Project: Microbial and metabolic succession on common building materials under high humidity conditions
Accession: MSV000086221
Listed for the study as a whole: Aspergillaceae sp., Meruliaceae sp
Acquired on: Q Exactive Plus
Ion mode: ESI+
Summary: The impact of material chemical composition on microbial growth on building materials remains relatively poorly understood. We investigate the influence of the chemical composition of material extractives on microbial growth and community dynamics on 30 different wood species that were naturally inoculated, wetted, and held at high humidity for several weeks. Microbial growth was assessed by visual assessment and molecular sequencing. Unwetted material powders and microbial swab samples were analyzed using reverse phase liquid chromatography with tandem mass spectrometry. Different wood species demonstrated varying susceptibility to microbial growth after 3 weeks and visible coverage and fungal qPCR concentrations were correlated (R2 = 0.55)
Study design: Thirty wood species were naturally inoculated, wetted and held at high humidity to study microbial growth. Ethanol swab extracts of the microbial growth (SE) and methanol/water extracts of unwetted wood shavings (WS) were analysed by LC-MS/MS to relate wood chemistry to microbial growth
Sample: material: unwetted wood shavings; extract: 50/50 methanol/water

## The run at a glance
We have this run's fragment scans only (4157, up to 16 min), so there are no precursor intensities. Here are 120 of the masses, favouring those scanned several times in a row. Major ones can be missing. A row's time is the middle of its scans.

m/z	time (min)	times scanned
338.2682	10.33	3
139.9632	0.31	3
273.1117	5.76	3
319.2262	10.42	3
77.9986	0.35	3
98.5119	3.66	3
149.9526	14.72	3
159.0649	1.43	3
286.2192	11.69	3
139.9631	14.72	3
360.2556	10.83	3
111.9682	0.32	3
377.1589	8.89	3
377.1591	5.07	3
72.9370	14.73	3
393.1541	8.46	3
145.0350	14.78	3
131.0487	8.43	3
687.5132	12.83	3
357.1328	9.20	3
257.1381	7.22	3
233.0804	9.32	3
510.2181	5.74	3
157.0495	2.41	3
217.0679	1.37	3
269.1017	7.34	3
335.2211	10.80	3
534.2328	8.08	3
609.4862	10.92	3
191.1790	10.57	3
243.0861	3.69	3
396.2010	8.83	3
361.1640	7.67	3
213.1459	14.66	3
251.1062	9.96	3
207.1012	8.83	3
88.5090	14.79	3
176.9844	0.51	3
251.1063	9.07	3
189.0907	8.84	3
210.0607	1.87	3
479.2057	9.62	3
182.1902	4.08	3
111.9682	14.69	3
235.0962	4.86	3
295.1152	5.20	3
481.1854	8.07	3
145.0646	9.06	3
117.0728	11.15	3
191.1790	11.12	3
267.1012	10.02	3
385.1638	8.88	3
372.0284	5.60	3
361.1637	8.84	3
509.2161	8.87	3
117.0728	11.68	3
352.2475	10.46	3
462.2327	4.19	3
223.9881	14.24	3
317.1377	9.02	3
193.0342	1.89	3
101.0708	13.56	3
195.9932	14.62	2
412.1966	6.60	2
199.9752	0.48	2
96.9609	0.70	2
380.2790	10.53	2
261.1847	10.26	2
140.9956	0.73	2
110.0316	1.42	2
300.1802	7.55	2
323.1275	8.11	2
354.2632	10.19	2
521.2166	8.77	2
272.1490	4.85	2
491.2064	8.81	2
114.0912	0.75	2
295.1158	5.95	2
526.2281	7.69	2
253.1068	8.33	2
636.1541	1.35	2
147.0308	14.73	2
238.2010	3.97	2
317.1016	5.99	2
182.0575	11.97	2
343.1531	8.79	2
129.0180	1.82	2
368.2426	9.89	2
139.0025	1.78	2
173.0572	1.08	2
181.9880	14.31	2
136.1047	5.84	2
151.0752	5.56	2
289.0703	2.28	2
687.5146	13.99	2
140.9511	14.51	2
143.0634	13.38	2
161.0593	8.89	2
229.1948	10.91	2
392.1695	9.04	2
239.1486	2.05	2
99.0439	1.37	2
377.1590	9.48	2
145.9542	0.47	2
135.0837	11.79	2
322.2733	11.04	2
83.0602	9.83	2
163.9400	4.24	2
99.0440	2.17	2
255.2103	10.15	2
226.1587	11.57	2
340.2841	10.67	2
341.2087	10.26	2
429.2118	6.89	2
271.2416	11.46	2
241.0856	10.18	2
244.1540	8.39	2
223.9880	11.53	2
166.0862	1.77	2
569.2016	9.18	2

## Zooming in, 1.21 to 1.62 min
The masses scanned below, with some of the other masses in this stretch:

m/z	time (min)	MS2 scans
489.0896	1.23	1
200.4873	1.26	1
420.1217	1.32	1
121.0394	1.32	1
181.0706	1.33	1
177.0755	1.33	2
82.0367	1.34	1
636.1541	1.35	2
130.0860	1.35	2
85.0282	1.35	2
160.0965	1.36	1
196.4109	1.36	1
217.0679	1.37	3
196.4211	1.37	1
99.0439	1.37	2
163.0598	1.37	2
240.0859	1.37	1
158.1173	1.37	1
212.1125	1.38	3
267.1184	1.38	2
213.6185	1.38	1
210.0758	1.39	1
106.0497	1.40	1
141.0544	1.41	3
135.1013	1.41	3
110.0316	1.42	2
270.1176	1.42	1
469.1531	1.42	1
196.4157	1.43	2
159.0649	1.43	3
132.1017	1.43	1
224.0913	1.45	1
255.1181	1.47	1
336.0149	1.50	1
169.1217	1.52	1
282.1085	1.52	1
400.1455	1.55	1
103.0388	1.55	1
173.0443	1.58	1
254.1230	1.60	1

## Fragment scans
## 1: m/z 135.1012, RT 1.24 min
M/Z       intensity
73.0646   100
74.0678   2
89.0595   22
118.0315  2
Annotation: Ion formula C6H15O3+; adduct and structure open. Estimated probability 1.00.

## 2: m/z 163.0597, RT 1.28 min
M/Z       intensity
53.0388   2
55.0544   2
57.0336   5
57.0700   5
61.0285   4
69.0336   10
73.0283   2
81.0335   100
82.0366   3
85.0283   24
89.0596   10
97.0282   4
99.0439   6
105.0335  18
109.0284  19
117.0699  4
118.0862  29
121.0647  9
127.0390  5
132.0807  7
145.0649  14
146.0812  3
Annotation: Ion formula C6H11O5+; adduct and structure open. Estimated probability 1.00.

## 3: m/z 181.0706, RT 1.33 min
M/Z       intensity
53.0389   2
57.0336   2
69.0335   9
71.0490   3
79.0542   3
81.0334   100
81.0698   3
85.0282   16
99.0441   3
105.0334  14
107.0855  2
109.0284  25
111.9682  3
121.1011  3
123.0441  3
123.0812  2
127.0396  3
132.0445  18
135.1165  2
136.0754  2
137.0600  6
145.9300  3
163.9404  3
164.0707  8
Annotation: Tentatively myo-Inositol, OC1C(O)C(O)C(O)C(O)C1O or a related isomer (C6H12O6, [M+H]+). Estimated probability 0.58.

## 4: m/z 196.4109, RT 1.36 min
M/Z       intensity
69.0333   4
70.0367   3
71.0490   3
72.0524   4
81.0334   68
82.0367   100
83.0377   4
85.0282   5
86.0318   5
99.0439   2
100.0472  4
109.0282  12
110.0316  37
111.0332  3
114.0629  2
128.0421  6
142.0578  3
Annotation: No confident match or formula.

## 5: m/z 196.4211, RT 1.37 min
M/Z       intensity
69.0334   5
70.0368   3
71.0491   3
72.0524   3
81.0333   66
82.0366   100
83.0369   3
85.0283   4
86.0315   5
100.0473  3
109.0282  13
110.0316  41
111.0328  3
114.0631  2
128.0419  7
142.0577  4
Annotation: No annotation.

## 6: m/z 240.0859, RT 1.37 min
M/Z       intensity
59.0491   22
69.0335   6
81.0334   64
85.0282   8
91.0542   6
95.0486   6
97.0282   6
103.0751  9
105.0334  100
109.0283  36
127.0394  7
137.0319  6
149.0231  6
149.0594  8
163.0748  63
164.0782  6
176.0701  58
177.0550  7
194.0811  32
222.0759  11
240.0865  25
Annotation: Ion C11H14NO5+, likely [M+H]+ of C11H13NO5; structure open. Estimated probability 0.92.
Structure candidates for C11H13NO5 [M+H]+, most likely first: 10% 2-[(2,3-dihydroxybenzoyl)amino]butanoic acid, CCC(NC(=O)c1cccc(O)c1O)C(=O)O; 5% 2-[(2,5-dihydroxybenzoyl)amino]butanoic acid, CCC(NC(=O)c1cc(O)ccc1O)C(=O)O; 4% 4-[(2,3-dihydroxybenzoyl)amino]butanoic acid, O=C(O)CCCNC(=O)c1cccc(O)c1O; 81% other

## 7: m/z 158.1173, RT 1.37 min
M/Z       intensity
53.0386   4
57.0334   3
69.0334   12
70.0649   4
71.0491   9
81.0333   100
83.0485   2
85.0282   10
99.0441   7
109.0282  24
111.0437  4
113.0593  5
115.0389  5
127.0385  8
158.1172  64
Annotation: Ion formula C8H16NO2+; adduct and structure open. Estimated probability 0.99.

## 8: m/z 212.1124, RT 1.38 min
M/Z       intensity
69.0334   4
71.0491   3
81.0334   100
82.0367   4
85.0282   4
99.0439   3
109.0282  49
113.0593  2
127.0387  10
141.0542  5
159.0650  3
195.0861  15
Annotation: Formula C7H14O6, ion [M+NH4]+. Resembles Quebrachitol (COC1C(O)C(O)C(O)C(O)C1O) but not peak for peak; possibly an isomer.

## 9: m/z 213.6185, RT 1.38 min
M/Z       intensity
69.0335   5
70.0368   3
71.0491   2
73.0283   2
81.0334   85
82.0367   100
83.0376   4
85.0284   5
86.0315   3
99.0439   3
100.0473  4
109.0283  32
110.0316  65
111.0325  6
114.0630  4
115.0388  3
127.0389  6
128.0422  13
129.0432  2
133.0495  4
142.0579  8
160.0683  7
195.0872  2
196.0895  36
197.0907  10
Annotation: Unknown.

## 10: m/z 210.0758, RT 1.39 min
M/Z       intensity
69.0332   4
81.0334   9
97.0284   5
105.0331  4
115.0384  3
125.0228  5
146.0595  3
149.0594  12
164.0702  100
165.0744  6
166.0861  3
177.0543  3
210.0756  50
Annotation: Ion C10H12NO4+, likely [M+H]+ of C10H11NO4; structure open. Estimated probability 0.96.

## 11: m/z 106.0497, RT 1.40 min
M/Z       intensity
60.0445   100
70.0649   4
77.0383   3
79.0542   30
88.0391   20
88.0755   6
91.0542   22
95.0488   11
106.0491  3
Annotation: Mass differences fit H2O to 88.0391, CH2O2 to 60.0445. [M+H]+ of C3H7NO3, probably SERINE, NC(CO)C(=O)O. Estimated probability 0.87.
Structure candidates for C3H7NO3 [M+H]+, most likely first: 87% SERINE, NC(CO)C(=O)O; 13% other

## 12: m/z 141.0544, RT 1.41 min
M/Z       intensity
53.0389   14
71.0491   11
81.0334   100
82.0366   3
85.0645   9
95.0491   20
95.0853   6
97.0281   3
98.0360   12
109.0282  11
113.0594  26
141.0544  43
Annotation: Level 3: related to the [M+H]+ ion of patulin, O=C1C=C2C(=CCOC2O)O1, with +H2 -O (-13.9793 Da). Formula C7H8O3, [M+H]+. The formula is firmer than the structure.

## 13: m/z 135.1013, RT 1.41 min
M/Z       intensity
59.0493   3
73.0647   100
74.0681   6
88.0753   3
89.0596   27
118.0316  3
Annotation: Ion formula C6H15O3+; adduct and structure open. Estimated probability 1.00.

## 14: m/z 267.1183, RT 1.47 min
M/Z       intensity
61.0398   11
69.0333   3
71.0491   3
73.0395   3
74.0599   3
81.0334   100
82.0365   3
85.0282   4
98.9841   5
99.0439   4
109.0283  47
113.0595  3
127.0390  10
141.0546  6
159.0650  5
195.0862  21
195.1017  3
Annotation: Tentative composition C9H19N2O7+. Estimated probability 0.51.

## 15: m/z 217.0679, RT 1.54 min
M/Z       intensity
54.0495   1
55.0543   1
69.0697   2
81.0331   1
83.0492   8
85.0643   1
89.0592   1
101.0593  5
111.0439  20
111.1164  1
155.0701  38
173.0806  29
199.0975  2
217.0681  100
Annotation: Ion formula C7H14NaO6+; adduct and structure open. This ion alone may not settle the call.

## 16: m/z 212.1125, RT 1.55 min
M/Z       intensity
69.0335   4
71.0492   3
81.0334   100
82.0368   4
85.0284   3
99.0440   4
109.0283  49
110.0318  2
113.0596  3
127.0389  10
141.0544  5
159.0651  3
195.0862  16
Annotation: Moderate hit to Quebrachitol, COC1C(O)C(O)C(O)C(O)C1O; C7H14O6 as [M+NH4]+. The formula is firmer than the structure.

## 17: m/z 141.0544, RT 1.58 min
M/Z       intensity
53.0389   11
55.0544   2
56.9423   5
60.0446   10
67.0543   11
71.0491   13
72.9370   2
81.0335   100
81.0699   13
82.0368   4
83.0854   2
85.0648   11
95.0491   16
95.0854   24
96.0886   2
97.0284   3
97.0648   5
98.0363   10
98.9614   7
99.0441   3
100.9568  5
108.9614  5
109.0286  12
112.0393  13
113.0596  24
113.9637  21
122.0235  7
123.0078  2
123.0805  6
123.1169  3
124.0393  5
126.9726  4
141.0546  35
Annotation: Mass differences fit CO to 113.0596, CH4O to 109.0286, CH2O2 to 95.0491, C2H4O2 to 81.0335. Ion C7H9O3+, likely [M+H]+ of C7H8O3; structure open. Estimated probability 0.85.

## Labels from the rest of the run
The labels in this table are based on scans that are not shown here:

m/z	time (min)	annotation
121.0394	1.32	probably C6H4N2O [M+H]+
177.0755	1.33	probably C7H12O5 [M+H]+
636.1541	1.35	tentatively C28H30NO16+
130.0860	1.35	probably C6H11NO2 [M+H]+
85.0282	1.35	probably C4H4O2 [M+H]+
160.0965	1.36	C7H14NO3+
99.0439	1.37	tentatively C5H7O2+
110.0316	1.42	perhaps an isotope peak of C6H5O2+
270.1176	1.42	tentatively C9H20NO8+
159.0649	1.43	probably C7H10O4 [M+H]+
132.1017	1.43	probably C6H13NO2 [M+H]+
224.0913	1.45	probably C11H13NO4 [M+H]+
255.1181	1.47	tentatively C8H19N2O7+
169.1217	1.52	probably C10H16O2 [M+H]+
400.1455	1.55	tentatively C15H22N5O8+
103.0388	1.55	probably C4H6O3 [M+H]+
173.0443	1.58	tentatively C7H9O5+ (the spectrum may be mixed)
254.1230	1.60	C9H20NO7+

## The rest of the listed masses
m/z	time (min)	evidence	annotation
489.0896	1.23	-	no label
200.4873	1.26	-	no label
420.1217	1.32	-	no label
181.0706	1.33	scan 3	tentatively myo-Inositol or an isomer, C6H12O6 [M+H]+
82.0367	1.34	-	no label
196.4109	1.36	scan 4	no label
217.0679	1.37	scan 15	probably C7H14NaO6+
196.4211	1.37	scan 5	no label
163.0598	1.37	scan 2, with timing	probably [M+H-H2O]+ of the molecule that gives 181.0706 (tentatively myo-Inositol or an isomer)
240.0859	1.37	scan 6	probably C11H13NO5 [M+H]+
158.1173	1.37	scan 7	C8H16NO2+
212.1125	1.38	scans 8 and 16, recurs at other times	tentatively Quebrachitol or an isomer, C7H14O6 [M+NH4]+ (perhaps background, or a peak's tail)
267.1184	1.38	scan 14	tentatively C9H19N2O7+
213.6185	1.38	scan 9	no label
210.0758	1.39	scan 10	probably C10H11NO4 [M+H]+
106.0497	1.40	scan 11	likely SERINE, C3H7NO3 [M+H]+
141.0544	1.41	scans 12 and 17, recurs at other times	probably C7H8O3 [M+H]+ (perhaps background, or a peak's tail)
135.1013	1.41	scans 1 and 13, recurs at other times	C6H15O3+ (perhaps background, or a peak's tail)
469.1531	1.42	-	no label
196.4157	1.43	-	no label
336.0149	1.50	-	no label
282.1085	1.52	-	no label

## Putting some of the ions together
- At 1.33 min, 2 masses probably come from one molecule, tentatively myo-Inositol or an isomer (C6H12O6): 181.0706 [M+H]+ and 163.0598 [M+H-H2O]+.